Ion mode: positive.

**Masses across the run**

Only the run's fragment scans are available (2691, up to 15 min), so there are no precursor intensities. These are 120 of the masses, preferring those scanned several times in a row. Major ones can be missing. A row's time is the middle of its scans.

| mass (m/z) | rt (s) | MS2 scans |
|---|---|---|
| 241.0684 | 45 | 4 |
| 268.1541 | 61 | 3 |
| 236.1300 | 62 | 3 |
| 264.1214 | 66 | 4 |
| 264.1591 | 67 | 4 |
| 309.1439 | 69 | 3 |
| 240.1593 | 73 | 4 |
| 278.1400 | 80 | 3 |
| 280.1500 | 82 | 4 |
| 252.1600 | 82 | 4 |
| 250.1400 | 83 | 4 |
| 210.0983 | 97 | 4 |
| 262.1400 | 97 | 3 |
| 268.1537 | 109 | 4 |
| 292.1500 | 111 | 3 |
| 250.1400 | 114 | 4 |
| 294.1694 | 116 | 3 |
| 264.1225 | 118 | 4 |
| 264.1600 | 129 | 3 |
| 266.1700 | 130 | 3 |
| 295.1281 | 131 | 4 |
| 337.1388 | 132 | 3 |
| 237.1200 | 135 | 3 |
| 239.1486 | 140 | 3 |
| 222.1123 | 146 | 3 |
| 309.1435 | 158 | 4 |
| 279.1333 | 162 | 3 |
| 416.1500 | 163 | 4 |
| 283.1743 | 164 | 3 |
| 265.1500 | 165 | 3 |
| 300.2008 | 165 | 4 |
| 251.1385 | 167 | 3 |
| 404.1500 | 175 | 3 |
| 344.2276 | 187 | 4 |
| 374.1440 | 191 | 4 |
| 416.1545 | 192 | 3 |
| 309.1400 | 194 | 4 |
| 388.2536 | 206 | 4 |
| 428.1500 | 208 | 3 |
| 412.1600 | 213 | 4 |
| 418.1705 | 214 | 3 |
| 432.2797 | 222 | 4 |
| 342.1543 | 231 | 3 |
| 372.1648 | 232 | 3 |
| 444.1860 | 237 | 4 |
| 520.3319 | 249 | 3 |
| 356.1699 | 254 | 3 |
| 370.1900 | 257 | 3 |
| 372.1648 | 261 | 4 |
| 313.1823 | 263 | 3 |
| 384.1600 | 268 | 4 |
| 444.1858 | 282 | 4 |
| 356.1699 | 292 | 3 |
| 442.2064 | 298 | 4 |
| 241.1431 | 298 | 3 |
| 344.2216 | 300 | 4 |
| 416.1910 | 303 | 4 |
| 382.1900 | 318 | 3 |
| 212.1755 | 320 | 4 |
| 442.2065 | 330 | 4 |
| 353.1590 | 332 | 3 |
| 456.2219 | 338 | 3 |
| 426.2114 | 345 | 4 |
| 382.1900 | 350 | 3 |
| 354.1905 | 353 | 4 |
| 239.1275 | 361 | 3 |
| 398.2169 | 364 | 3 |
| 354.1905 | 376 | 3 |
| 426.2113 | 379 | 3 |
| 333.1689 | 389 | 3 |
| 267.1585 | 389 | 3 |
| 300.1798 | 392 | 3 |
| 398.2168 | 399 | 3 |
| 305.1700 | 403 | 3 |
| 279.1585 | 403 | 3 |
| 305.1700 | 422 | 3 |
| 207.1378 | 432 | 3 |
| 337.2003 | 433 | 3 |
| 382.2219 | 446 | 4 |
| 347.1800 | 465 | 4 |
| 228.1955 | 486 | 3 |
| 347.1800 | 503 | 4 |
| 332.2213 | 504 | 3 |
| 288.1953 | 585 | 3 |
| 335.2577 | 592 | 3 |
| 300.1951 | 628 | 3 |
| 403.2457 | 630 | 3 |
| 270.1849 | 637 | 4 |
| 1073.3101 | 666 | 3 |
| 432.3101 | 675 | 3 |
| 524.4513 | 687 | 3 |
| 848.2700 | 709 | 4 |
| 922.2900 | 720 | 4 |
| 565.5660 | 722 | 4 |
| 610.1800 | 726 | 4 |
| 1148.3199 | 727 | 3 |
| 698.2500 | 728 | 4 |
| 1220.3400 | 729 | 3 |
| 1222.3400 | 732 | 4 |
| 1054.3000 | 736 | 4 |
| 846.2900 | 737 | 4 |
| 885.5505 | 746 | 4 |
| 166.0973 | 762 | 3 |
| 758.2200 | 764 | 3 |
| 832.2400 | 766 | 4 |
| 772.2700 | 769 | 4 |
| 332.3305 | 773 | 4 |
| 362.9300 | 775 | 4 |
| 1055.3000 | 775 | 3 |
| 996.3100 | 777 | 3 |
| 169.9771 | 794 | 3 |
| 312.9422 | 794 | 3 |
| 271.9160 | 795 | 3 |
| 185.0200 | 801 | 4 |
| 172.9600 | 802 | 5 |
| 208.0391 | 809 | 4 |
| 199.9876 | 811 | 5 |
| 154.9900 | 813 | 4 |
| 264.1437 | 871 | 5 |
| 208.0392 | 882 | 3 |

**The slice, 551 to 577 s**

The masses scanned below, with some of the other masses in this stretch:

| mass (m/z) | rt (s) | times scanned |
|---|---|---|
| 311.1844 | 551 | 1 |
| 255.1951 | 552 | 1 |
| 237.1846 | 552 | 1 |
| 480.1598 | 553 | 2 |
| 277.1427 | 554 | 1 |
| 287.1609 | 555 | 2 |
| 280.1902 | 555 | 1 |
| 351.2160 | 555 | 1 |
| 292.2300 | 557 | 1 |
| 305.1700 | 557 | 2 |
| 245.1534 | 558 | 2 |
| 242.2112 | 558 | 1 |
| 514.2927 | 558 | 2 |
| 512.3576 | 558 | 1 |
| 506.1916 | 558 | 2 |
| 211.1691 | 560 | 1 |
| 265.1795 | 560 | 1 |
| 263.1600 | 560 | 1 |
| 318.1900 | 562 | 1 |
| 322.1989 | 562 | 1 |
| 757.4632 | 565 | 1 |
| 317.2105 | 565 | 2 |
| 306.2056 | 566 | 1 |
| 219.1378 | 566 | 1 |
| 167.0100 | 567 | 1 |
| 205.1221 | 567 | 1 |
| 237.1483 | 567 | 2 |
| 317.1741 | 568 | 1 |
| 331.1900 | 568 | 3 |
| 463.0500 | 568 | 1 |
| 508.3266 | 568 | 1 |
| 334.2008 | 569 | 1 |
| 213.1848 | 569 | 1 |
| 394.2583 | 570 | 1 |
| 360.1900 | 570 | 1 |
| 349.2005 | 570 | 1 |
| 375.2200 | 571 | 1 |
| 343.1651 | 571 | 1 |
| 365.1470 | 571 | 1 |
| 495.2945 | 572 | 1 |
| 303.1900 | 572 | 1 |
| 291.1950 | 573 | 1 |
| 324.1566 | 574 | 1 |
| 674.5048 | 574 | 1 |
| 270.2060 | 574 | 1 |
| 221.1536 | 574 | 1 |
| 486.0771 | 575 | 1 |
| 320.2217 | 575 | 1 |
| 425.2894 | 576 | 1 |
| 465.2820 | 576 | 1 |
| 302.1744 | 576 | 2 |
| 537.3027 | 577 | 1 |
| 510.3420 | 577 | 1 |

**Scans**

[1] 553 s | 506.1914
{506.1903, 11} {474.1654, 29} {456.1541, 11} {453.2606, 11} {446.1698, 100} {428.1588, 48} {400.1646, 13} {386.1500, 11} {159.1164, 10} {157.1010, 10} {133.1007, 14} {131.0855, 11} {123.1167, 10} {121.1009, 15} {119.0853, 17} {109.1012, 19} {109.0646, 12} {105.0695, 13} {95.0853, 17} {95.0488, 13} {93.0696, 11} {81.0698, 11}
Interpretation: Likely formula C27H27N3O7 ([M+H]+, ion C27H28N3O7+).
Peak assignments:
  m/z 81.0698 C6H9+
  m/z 93.0696 C7H9+
  m/z 95.0488 C6H7O+
  m/z 95.0853 C7H11+
  m/z 105.0695 C8H9+
  m/z 109.0646 C7H9O+
  m/z 109.1012 C8H13+
  m/z 119.0853 C9H11+
  m/z 123.1167 C9H15+
  m/z 131.0855 C10H11+
  m/z 157.1010 C12H13+
  m/z 159.1164 C12H15+
  m/z 386.1500 C23H20N3O3+
  m/z 400.1646 C24H22N3O3+
  m/z 428.1588 C25H22N3O4+ (loss of C2H6O3)
  m/z 446.1698 C25H24N3O5+ (loss of C2H4O2)
  m/z 456.1541 C26H22N3O5+
  m/z 474.1654 C26H24N3O6+ (loss of CH4O)
  m/z 506.1903 C27H28N3O7+ precursor

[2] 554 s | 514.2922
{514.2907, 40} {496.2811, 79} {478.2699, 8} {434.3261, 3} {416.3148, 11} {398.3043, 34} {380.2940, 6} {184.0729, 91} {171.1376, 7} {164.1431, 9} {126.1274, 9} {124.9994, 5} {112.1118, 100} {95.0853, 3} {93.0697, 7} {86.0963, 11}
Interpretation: A weak lead: LPC 18:5, C26H44NO7P, [M+H]+.
Peak assignments:
  m/z 86.0963 C5H12N+
  m/z 93.0697 C7H9+
  m/z 112.1118 C7H14N+
  m/z 124.9994 C2H6O4P+
  m/z 126.1274 C8H16N+
  m/z 164.1431 C11H18N+
  m/z 171.1376 C10H19O2+
  m/z 184.0729 C5H15NO4P+
  m/z 416.3148 C26H42NO3+ (loss of H3PO4)
  m/z 478.2699 C26H41NO5P+ (loss of 2 H2O)
  m/z 496.2811 C26H43NO6P+ (loss of H2O)
  m/z 514.2907 C26H45NO7P+ precursor

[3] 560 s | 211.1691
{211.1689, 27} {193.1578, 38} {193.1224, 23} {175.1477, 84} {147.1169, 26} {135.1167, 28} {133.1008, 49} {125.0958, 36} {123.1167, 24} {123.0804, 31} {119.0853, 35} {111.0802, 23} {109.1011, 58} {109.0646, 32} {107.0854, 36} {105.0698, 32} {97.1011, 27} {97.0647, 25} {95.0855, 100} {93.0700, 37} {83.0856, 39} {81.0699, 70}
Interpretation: The ion is C13H23O2+.
Peak assignments:
  m/z 81.0699 C6H9+
  m/z 83.0856 C6H11+
  m/z 93.0700 C7H9+
  m/z 95.0855 C7H11+
  m/z 97.0647 C6H9O+
  m/z 97.1011 C7H13+
  m/z 105.0698 C8H9+
  m/z 107.0854 C8H11+
  m/z 109.0646 C7H9O+
  m/z 109.1011 C8H13+
  m/z 111.0802 C7H11O+
  m/z 123.0804 C8H11O+ (loss of C5H12O)
  m/z 123.1167 C9H15+ (loss of C4H8O2)
  m/z 125.0958 C8H13O+ (loss of C5H10O)
  m/z 135.1167 C10H15+ (loss of C3H8O2)
  m/z 147.1169 C11H15+
  m/z 175.1477 C13H19+ (loss of 2 H2O)
  m/z 193.1578 C13H21O+ (loss of H2O)
  m/z 211.1689 C13H23O2+ precursor

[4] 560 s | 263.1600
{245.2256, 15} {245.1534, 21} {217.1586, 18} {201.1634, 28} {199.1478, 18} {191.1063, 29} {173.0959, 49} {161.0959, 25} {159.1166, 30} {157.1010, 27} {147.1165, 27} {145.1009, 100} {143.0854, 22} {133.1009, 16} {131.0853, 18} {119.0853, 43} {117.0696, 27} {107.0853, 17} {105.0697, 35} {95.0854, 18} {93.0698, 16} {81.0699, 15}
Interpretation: Low-mass fragments fit 107.0853 C8H11+, 95.0854 C7H11+, 93.0698 C7H9+, 81.0699 C6H9+. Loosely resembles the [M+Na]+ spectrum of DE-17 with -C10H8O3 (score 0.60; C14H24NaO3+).

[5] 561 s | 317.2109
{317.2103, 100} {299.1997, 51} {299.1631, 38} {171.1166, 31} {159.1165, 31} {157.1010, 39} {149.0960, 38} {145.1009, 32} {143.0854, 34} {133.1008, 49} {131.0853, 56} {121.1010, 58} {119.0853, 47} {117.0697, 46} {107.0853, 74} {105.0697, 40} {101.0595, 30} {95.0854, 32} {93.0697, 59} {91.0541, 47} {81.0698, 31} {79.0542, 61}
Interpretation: Likely formula C20H28O3 ([M+H]+, ion C20H29O3+).
Chance of each structure for C20H28O3 [M+H]+:
  CCC=CC=COC=CC=CCC=CCC=CCCCC(=O)O: 0.07
  hydroxyretinoate, CC(C=CC1=C(C)C(O)CCC1(C)C)=CC=CC(C)=CC(=O)O: 0.03
  CC(C)c1ccc2c(c1)C(O)CC1C(C)(C(=O)O)CCCC21C: 0.03
  CCC=CCC=CC=CC=CC1OC(=O)CCCC=CCC1O: 0.03
  other: 0.84
Peak assignments:
  m/z 79.0542 C6H7+
  m/z 81.0698 C6H9+
  m/z 91.0541 C7H7+
  m/z 93.0697 C7H9+
  m/z 95.0854 C7H11+
  m/z 101.0595 C5H9O2+
  m/z 105.0697 C8H9+
  m/z 107.0853 C8H11+
  m/z 117.0697 C9H9+
  m/z 119.0853 C9H11+
  m/z 131.0853 C10H11+
  m/z 143.0854 C11H11+
  m/z 149.0960 C10H13O+
  m/z 157.1010 C12H13+
  m/z 159.1165 C12H15+
  m/z 171.1166 C13H15+
  m/z 299.1997 C20H27O2+ (loss of H2O)
  m/z 317.2103 C20H29O3+ precursor

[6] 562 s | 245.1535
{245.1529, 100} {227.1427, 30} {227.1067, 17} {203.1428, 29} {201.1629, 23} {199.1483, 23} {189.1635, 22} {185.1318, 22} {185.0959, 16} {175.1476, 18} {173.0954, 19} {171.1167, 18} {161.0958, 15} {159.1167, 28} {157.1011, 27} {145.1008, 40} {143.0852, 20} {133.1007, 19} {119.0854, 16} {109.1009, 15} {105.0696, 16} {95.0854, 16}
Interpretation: The ion is C16H21O2+.
Peak assignments:
  m/z 95.0854 C7H11+
  m/z 105.0696 C8H9+
  m/z 109.1009 C8H13+
  m/z 119.0854 C9H11+
  m/z 143.0852 C11H11+
  m/z 157.1011 C12H13+ (loss of C4H8O2)
  m/z 159.1167 C12H15+ (loss of C4H6O2)
  m/z 161.0958 C11H13O+ (loss of C5H8O)
  m/z 171.1167 C13H15+ (loss of C3H6O2)
  m/z 173.0954 C12H13O+ (loss of C4H8O)
  m/z 175.1476 C13H19+ (loss of C3H2O2)
  m/z 185.0959 C13H13O+ (loss of C3H8O)
  m/z 185.1318 C14H17+ (loss of C2H4O2)
  m/z 189.1635 C14H21+ (loss of C2O2)
  m/z 199.1483 C15H19+ (loss of CH2O2)
  m/z 201.1629 C15H21+ (loss of CO2)
  m/z 203.1428 C14H19O+ (loss of C2H2O)
  m/z 227.1427 C16H19O+ (loss of H2O)
  m/z 245.1529 C16H21O2+ precursor

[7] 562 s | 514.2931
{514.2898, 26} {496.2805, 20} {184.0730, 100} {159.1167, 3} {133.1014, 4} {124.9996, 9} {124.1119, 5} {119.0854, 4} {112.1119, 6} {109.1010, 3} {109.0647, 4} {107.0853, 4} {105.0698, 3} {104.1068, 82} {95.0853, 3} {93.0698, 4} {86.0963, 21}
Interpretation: Fragments are those of a lysophosphatidylcholine. Mass fits LPC 18:5, C26H44NO7P, as [M+H]+. The chain is known only by its carbons and double bonds.
Peak assignments:
  m/z 86.0963 C5H12N+
  m/z 93.0698 C7H9+
  m/z 104.1068 C5H14NO+
  m/z 112.1119 C7H14N+
  m/z 124.1119 C8H14N+
  m/z 124.9996 C2H6O4P+
  m/z 184.0730 C5H15NO4P+
  m/z 496.2805 C26H43NO6P+ (loss of H2O)
  m/z 514.2898 C26H45NO7P+ precursor

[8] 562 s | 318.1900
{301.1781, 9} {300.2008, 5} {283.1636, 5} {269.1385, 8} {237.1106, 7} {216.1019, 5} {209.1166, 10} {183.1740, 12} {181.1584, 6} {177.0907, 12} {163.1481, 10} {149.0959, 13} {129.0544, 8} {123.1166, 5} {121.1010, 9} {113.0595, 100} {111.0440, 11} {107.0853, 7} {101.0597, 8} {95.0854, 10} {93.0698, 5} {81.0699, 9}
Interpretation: Likely formula C15H24O6 ([M+NH4]+, ion C15H28NO6+). This scan alone may not settle the call.
Peak assignments:
  m/z 81.0699 C6H9+
  m/z 93.0698 C7H9+
  m/z 95.0854 C7H11+
  m/z 101.0597 C5H9O2+
  m/z 107.0853 C8H11+
  m/z 111.0440 C6H7O2+
  m/z 113.0595 C6H9O2+
  m/z 123.1166 C9H15+
  m/z 129.0544 C6H9O3+
  m/z 149.0959 C10H13O+
  m/z 163.1481 C12H19+
  m/z 181.1584 C12H21O+
  m/z 183.1740 C12H23O+
  m/z 209.1166 C12H17O3+
  m/z 216.1019 C13H14NO2+
  m/z 237.1106 C13H17O4+
  m/z 269.1385 C14H21O5+

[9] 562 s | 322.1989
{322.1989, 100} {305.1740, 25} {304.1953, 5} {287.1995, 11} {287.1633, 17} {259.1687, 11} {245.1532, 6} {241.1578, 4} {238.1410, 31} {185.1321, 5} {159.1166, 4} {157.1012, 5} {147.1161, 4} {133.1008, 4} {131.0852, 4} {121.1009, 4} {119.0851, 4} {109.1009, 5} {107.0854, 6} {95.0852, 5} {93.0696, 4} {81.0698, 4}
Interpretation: Likely formula C16H29NO4 ([M+Na]+, ion C16H29NNaO4+). Class: Carboxylic acids and derivatives. This ion alone may not settle the call.
Peak assignments:
  m/z 81.0698 C6H9+
  m/z 93.0696 C7H9+
  m/z 95.0852 C7H11+
  m/z 107.0854 C8H11+
  m/z 109.1009 C8H13+
  m/z 119.0851 C9H11+
  m/z 131.0852 C10H11+
  m/z 147.1161 C11H15+
  m/z 157.1012 C12H13+
  m/z 159.1166 C12H15+
  m/z 185.1321 C14H17+
  m/z 238.1410 C11H21NNaO3+ (loss of C5H8O)
  m/z 245.1532 C16H21O2+
  m/z 322.1989 C16H29NNaO4+ precursor

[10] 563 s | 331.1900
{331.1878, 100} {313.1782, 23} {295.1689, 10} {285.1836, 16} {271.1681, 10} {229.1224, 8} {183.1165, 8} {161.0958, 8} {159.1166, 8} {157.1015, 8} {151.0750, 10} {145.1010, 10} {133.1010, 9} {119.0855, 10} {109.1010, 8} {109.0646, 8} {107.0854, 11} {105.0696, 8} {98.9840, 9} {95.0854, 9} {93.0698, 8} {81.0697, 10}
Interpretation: The ion is C20H27O4+.
Peak assignments:
  m/z 81.0697 C6H9+
  m/z 93.0698 C7H9+
  m/z 95.0854 C7H11+
  m/z 105.0696 C8H9+
  m/z 107.0854 C8H11+
  m/z 109.0646 C7H9O+
  m/z 109.1010 C8H13+
  m/z 119.0855 C9H11+
  m/z 151.0750 C9H11O2+
  m/z 157.1015 C12H13+
  m/z 159.1166 C12H15+
  m/z 161.0958 C11H13O+
  m/z 183.1165 C14H15+
  m/z 229.1224 C15H17O2+
  m/z 271.1681 C18H23O2+ (loss of C2H4O2)
  m/z 285.1836 C19H25O2+ (loss of CH2O2)
  m/z 295.1689 C20H23O2+ (loss of 2 H2O)
  m/z 313.1782 C20H25O3+ (loss of H2O)
  m/z 331.1878 C20H27O4+ precursor

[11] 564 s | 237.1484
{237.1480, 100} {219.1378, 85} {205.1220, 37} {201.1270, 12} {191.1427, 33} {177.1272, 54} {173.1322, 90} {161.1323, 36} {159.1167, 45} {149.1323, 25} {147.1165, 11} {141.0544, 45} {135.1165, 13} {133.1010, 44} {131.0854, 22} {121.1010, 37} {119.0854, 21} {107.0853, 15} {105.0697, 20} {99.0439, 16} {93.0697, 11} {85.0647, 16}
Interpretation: Level 3: related to the [M+H]+ ion of Damsin, C=C1C(=O)OC2C1CCC(C)C1CCC(=O)C12C, with -C (-12.0000 Da). 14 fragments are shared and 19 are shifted. Likely C14H20O3, observed as [M+H]+. Treat the relationship as a lead only.
Peak assignments:
  m/z 85.0647 C5H9O+
  m/z 93.0697 C7H9+
  m/z 105.0697 C8H9+
  m/z 107.0853 C8H11+
  m/z 119.0854 C9H11+
  m/z 131.0854 C10H11+
  m/z 135.1165 C10H15+
  m/z 147.1165 C11H15+ (loss of C3H6O3)
  m/z 149.1323 C11H17+ (loss of C3H4O3)
  m/z 159.1167 C12H15+ (loss of C2H6O3)
  m/z 161.1323 C12H17+ (loss of C2H4O3)
  m/z 173.1322 C13H17+ (loss of CH2O2 + H2O)
  m/z 177.1272 C12H17O+ (loss of C2H4O2)
  m/z 191.1427 C13H19O+ (loss of CH2O2)
  m/z 201.1270 C14H17O+ (loss of 2 H2O)
  m/z 219.1378 C14H19O2+ (loss of H2O)
  m/z 237.1480 C14H21O3+ precursor

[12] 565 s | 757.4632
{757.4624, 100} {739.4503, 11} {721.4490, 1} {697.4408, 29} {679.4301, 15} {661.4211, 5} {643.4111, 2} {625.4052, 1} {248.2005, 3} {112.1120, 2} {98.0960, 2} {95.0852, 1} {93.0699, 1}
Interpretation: Likely formula C42H64N2O10 ([M+H]+, ion C42H65N2O10+).
Chance of each structure for C42H64N2O10 [M+H]+:
  CNCCNCC1(O)C2OC(=O)C=C2C2C(CC3(O)C2(C)CCC2C3(O)CC3CC(C(C)C4CCCC4)CCC4C(O)CCC2(C=O)C34OC(C)=O)C1O (in silico): 0.05
  CNCCNCC1(O)C2OC(=O)C=C2C2C(CC3(OC(C)=O)C2(C)CCC2C3(O)CC3CC(C(C)C4CCCC4)CCC4C(O)CCC2(C=O)C34O)C1O (in silico): 0.03
  CNCCNCC1(O)C2OC(=O)C=C2C2C(CC3(O)C2(C)CCC2C3(O)CC3CC(C(C)C4CCCC4)CCC4C(OC(C)=O)CCC2(C=O)C34O)C1O (in silico): 0.03
  other: 0.89
Peak assignments:
  m/z 98.0960 C6H12N+
  m/z 112.1120 C7H14N+
  m/z 248.2005 C16H26NO+
  m/z 643.4111 C40H55N2O5+
  m/z 661.4211 C40H57N2O6+
  m/z 679.4301 C40H59N2O7+ (loss of C2H6O3)
  m/z 697.4408 C40H61N2O8+ (loss of C2H4O2)
  m/z 739.4503 C42H63N2O9+ (loss of H2O)
  m/z 757.4624 C42H65N2O10+ precursor

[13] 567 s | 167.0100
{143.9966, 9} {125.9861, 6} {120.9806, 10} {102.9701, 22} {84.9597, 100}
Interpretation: Likely calcium adduct ion: CaC3H8N2O2Na+.

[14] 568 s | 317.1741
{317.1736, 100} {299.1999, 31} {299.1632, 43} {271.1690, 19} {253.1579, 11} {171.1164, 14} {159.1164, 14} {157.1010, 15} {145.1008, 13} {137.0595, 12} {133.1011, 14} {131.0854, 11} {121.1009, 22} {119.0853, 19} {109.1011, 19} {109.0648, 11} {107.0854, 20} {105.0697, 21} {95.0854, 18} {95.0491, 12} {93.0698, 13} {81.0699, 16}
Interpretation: The ion is C19H25O4+.
Peak assignments:
  m/z 81.0699 C6H9+
  m/z 93.0698 C7H9+
  m/z 95.0491 C6H7O+
  m/z 95.0854 C7H11+
  m/z 105.0697 C8H9+
  m/z 107.0854 C8H11+
  m/z 109.0648 C7H9O+
  m/z 109.1011 C8H13+
  m/z 119.0853 C9H11+
  m/z 131.0854 C10H11+
  m/z 137.0595 C8H9O2+
  m/z 157.1010 C12H13+
  m/z 159.1164 C12H15+
  m/z 171.1164 C13H15+
  m/z 253.1579 C18H21O+ (loss of CH2O2 + H2O)
  m/z 271.1690 C18H23O2+ (loss of CH2O2)
  m/z 299.1632 C19H23O3+ (loss of H2O)
  m/z 317.1736 C19H25O4+ precursor

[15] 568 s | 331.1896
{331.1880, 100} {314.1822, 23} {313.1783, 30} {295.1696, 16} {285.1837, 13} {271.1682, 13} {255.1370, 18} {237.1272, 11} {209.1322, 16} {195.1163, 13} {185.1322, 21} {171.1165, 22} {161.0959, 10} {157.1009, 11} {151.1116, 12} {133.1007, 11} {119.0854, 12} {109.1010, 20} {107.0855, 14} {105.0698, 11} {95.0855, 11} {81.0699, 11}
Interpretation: The ion is C20H27O4+.
Peak assignments:
  m/z 81.0699 C6H9+
  m/z 95.0855 C7H11+
  m/z 105.0698 C8H9+
  m/z 107.0855 C8H11+
  m/z 109.1010 C8H13+
  m/z 119.0854 C9H11+
  m/z 151.1116 C10H15O+
  m/z 157.1009 C12H13+
  m/z 161.0959 C11H13O+
  m/z 171.1165 C13H15+
  m/z 185.1322 C14H17+
  m/z 195.1163 C15H15+
  m/z 209.1322 C16H17+
  m/z 237.1272 C17H17O+
  m/z 255.1370 C17H19O2+ (loss of C3H8O2)
  m/z 271.1682 C18H23O2+ (loss of C2H4O2)
  m/z 285.1837 C19H25O2+ (loss of CH2O2)
  m/z 295.1696 C20H23O2+ (loss of 2 H2O)
  m/z 313.1783 C20H25O3+ (loss of H2O)
  m/z 331.1880 C20H27O4+ precursor

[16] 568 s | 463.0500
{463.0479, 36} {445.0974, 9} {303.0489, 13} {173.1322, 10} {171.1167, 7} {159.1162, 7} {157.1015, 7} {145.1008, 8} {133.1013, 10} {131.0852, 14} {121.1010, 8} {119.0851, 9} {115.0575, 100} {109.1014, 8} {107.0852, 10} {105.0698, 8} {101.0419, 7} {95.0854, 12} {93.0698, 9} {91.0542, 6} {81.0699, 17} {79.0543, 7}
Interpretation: Low-mass fragments fit 173.1322 C13H17+, 171.1167 C13H15+, 159.1162 C12H15+, 157.1015 C12H13+, 131.0852 C10H11+, 119.0851 C9H11+, 109.1014 C8H13+, 107.0852 C8H11+, 105.0698 C8H9+, 95.0854 C7H11+, 93.0698 C7H9+, 91.0542 C7H7+, 81.0699 C6H9+, 79.0543 C6H7+.

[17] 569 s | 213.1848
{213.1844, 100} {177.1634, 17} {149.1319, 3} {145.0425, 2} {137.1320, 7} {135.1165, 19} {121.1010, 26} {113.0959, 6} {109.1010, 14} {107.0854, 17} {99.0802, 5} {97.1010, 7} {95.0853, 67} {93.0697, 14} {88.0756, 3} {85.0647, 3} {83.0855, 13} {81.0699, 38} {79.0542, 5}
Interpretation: Likely formula C13H24O2 ([M+H]+, ion C13H25O2+).
Peak assignments:
  m/z 79.0542 C6H7+
  m/z 81.0699 C6H9+
  m/z 83.0855 C6H11+
  m/z 85.0647 C5H9O+
  m/z 93.0697 C7H9+
  m/z 95.0853 C7H11+
  m/z 97.1010 C7H13+
  m/z 99.0802 C6H11O+
  m/z 107.0854 C8H11+
  m/z 109.1010 C8H13+
  m/z 113.0959 C7H13O+
  m/z 135.1165 C10H15+
  m/z 137.1320 C10H17+ (loss of C3H8O2)
  m/z 149.1319 C11H17+
  m/z 177.1634 C13H21+ (loss of 2 H2O)
  m/z 213.1844 C13H25O2+ precursor

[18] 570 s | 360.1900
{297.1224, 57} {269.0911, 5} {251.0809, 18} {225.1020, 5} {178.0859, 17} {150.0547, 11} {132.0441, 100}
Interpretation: Likely formula C19H22N2O4 ([M+NH4]+, ion C19H26N3O4+).
Chance of each structure for C19H22N2O4 [M+NH4]+:
  CCOC(=O)Nc1ccccc1Cc1ccccc1NC(=O)OCC: 0.44
  CCOC(=O)Nc1ccc(Cc2ccc(NC(=O)OCC)cc2)cc1: 0.20
  other: 0.36
Peak assignments:
  m/z 132.0441 C8H6NO+
  m/z 150.0547 C8H8NO2+
  m/z 178.0859 C10H12NO2+
  m/z 225.1020 C14H13N2O+
  m/z 297.1224 C17H17N2O3+

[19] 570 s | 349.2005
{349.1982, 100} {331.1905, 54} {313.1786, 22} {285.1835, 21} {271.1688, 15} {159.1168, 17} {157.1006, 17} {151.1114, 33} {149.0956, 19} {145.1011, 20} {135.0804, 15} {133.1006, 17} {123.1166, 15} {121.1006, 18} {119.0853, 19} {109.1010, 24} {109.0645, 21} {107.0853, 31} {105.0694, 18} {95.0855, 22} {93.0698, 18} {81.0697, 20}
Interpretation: Likely formula C20H28O5 ([M+H]+, ion C20H29O5+).
Peak assignments:
  m/z 81.0697 C6H9+
  m/z 93.0698 C7H9+
  m/z 95.0855 C7H11+
  m/z 105.0694 C8H9+
  m/z 107.0853 C8H11+
  m/z 109.0645 C7H9O+
  m/z 109.1010 C8H13+
  m/z 119.0853 C9H11+
  m/z 123.1166 C9H15+
  m/z 135.0804 C9H11O+
  m/z 149.0956 C10H13O+
  m/z 151.1114 C10H15O+
  m/z 157.1006 C12H13+
  m/z 159.1168 C12H15+
  m/z 271.1688 C18H23O2+ (loss of C2H6O3)
  m/z 285.1835 C19H25O2+ (loss of CH2O2 + H2O)
  m/z 313.1786 C20H25O3+ (loss of 2 H2O)
  m/z 331.1905 C20H27O4+ (loss of H2O)
  m/z 349.1982 C20H29O5+ precursor

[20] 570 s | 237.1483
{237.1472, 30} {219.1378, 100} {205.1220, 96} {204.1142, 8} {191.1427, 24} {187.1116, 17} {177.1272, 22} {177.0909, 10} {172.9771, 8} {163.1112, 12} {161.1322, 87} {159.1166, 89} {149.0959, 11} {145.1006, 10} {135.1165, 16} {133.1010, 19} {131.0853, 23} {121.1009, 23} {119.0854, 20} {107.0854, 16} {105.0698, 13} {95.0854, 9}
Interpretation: The ion is C14H21O3+.
Peak assignments:
  m/z 95.0854 C7H11+
  m/z 105.0698 C8H9+
  m/z 107.0854 C8H11+
  m/z 119.0854 C9H11+
  m/z 131.0853 C10H11+
  m/z 135.1165 C10H15+
  m/z 149.0959 C10H13O+ (loss of C4H8O2)
  m/z 159.1166 C12H15+ (loss of C2H6O3)
  m/z 161.1322 C12H17+ (loss of C2H4O3)
  m/z 163.1112 C11H15O+ (loss of C3H6O2)
  m/z 177.0909 C11H13O2+ (loss of C3H8O)
  m/z 177.1272 C12H17O+ (loss of C2H4O2)
  m/z 187.1116 C13H15O+
  m/z 191.1427 C13H19O+ (loss of CH2O2)
  m/z 205.1220 C13H17O2+ (loss of CH4O)
  m/z 219.1378 C14H19O2+ (loss of H2O)
  m/z 237.1472 C14H21O3+ precursor

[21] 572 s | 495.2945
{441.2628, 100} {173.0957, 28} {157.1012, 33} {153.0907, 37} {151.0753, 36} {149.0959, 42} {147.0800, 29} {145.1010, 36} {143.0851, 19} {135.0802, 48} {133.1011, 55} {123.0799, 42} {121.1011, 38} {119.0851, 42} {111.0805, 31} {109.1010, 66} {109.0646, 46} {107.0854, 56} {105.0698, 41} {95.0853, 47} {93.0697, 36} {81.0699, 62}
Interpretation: The ion is C27H43O8+.
Peak assignments:
  m/z 81.0699 C6H9+
  m/z 93.0697 C7H9+
  m/z 95.0853 C7H11+
  m/z 105.0698 C8H9+
  m/z 107.0854 C8H11+
  m/z 109.0646 C7H9O+
  m/z 109.1010 C8H13+
  m/z 111.0805 C7H11O+
  m/z 119.0851 C9H11+
  m/z 123.0799 C8H11O+
  m/z 135.0802 C9H11O+
  m/z 143.0851 C11H11+
  m/z 147.0800 C10H11O+
  m/z 149.0959 C10H13O+
  m/z 151.0753 C9H11O2+
  m/z 153.0907 C9H13O2+
  m/z 157.1012 C12H13+
  m/z 173.0957 C12H13O+
  m/z 441.2628 C27H37O5+ (loss of 3 H2O)

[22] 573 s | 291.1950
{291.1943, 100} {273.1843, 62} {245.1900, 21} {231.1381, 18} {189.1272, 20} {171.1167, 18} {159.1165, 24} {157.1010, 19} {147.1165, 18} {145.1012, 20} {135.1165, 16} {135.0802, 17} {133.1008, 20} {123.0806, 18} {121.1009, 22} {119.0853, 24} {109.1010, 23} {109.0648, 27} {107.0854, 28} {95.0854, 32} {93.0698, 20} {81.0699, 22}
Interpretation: The ion is C18H27O3+.
Chance of each structure for C18H26O3 [M+H]+:
  15,16-bisnor-13-oxo-8(17),11Elabdadien-19-oic acid, C=C1CCC2C(C)(C(=O)O)CCCC2(C)C1C=CC(C)=O: 0.15
  other: 0.85
Peak assignments:
  m/z 81.0699 C6H9+
  m/z 93.0698 C7H9+
  m/z 95.0854 C7H11+
  m/z 107.0854 C8H11+
  m/z 109.0648 C7H9O+
  m/z 109.1010 C8H13+
  m/z 119.0853 C9H11+
  m/z 123.0806 C8H11O+
  m/z 135.0802 C9H11O+
  m/z 135.1165 C10H15+
  m/z 147.1165 C11H15+
  m/z 157.1010 C12H13+
  m/z 159.1165 C12H15+
  m/z 171.1167 C13H15+
  m/z 189.1272 C13H17O+
  m/z 231.1381 C15H19O2+ (loss of C3H8O)
  m/z 245.1900 C17H25O+ (loss of CH2O2)
  m/z 273.1843 C18H25O2+ (loss of H2O)
  m/z 291.1943 C18H27O3+ precursor

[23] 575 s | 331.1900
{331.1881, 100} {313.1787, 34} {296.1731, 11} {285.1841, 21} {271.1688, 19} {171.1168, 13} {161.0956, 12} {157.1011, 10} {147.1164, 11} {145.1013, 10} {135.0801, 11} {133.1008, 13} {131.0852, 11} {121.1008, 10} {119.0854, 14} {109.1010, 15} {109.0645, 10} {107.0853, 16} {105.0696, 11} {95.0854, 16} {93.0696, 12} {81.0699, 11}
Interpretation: The ion is C20H27O4+.
Peak assignments:
  m/z 81.0699 C6H9+
  m/z 93.0696 C7H9+
  m/z 95.0854 C7H11+
  m/z 105.0696 C8H9+
  m/z 107.0853 C8H11+
  m/z 109.0645 C7H9O+
  m/z 109.1010 C8H13+
  m/z 119.0854 C9H11+
  m/z 131.0852 C10H11+
  m/z 135.0801 C9H11O+
  m/z 147.1164 C11H15+
  m/z 157.1011 C12H13+
  m/z 161.0956 C11H13O+
  m/z 171.1168 C13H15+
  m/z 271.1688 C18H23O2+ (loss of C2H4O2)
  m/z 285.1841 C19H25O2+ (loss of CH2O2)
  m/z 313.1787 C20H25O3+ (loss of H2O)
  m/z 331.1881 C20H27O4+ precursor

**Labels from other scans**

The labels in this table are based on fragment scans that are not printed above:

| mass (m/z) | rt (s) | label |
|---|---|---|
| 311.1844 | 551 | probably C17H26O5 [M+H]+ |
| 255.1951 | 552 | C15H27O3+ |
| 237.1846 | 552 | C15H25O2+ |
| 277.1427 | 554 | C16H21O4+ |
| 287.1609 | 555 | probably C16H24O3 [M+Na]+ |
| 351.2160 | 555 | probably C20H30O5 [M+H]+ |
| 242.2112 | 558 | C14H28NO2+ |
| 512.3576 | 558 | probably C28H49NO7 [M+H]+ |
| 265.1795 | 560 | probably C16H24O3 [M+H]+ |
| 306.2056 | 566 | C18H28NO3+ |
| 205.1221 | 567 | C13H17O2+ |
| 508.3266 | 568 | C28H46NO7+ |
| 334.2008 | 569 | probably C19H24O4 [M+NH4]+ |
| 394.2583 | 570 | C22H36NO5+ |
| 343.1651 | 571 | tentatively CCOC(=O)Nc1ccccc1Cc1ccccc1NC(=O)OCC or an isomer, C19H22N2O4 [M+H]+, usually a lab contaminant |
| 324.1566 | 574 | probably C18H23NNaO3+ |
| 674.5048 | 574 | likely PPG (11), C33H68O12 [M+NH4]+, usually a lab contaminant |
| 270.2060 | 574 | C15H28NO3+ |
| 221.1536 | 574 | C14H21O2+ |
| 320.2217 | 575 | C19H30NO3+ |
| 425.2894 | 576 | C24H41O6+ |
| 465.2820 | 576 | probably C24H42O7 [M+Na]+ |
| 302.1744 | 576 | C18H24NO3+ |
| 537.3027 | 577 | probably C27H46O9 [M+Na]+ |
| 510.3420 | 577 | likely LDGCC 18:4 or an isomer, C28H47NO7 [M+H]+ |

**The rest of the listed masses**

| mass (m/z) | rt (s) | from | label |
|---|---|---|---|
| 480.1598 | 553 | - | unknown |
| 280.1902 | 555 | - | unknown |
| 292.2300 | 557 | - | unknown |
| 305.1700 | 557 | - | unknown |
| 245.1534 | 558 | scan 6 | C16H21O2+ |
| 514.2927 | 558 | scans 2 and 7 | LPC 18:5, C26H44NO7P [M+H]+ |
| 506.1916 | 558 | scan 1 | probably C27H27N3O7 [M+H]+ |
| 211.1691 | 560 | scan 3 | C13H23O2+ |
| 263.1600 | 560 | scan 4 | unknown |
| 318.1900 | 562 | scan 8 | probably C15H24O6 [M+NH4]+ |
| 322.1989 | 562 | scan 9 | probably C16H29NO4 [M+Na]+ |
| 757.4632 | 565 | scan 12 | probably C42H64N2O10 [M+H]+ |
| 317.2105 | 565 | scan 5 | probably C20H28O3 [M+H]+ |
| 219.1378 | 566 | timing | probably [M+H-H2O]+ of the molecule that gives 237.1483 (C14H20O3) |
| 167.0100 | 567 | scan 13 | probably a calcium adduct ion |
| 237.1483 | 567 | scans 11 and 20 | probably C14H20O3 [M+H]+ |
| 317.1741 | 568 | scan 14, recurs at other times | C19H25O4+ (perhaps background, or a peak's tail) |
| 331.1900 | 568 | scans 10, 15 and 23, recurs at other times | C20H27O4+ (perhaps background, or a peak's tail) |
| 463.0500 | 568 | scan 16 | unknown |
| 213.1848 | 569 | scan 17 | probably C13H24O2 [M+H]+ |
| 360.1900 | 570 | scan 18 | probably C19H22N2O4 [M+NH4]+ |
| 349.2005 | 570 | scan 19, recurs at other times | probably C20H28O5 [M+H]+ (perhaps background, or a peak's tail) |
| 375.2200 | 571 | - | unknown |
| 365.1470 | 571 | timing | probably [M+Na]+ of the molecule that gives 343.1651 (tentatively CCOC(=O)Nc1ccccc1Cc1ccccc1NC(=O)OCC or an isomer), usually a lab contaminant |
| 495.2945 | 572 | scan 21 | C27H43O8+ |
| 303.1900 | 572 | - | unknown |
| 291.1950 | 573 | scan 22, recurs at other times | C18H27O3+ (perhaps background, or a peak's tail) |
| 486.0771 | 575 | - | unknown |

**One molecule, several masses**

- At 567 s, 2 masses probably come from one molecule, C14H20O3: 237.1483 [M+H]+ and 219.1378 [M+H-H2O]+.
- At 571 s, 2 masses probably come from one molecule, tentatively CCOC(=O)Nc1ccccc1Cc1ccccc1NC(=O)OCC or an isomer (C19H22N2O4), usually a lab contaminant: 343.1651 [M+H]+ and 365.1470 [M+Na]+.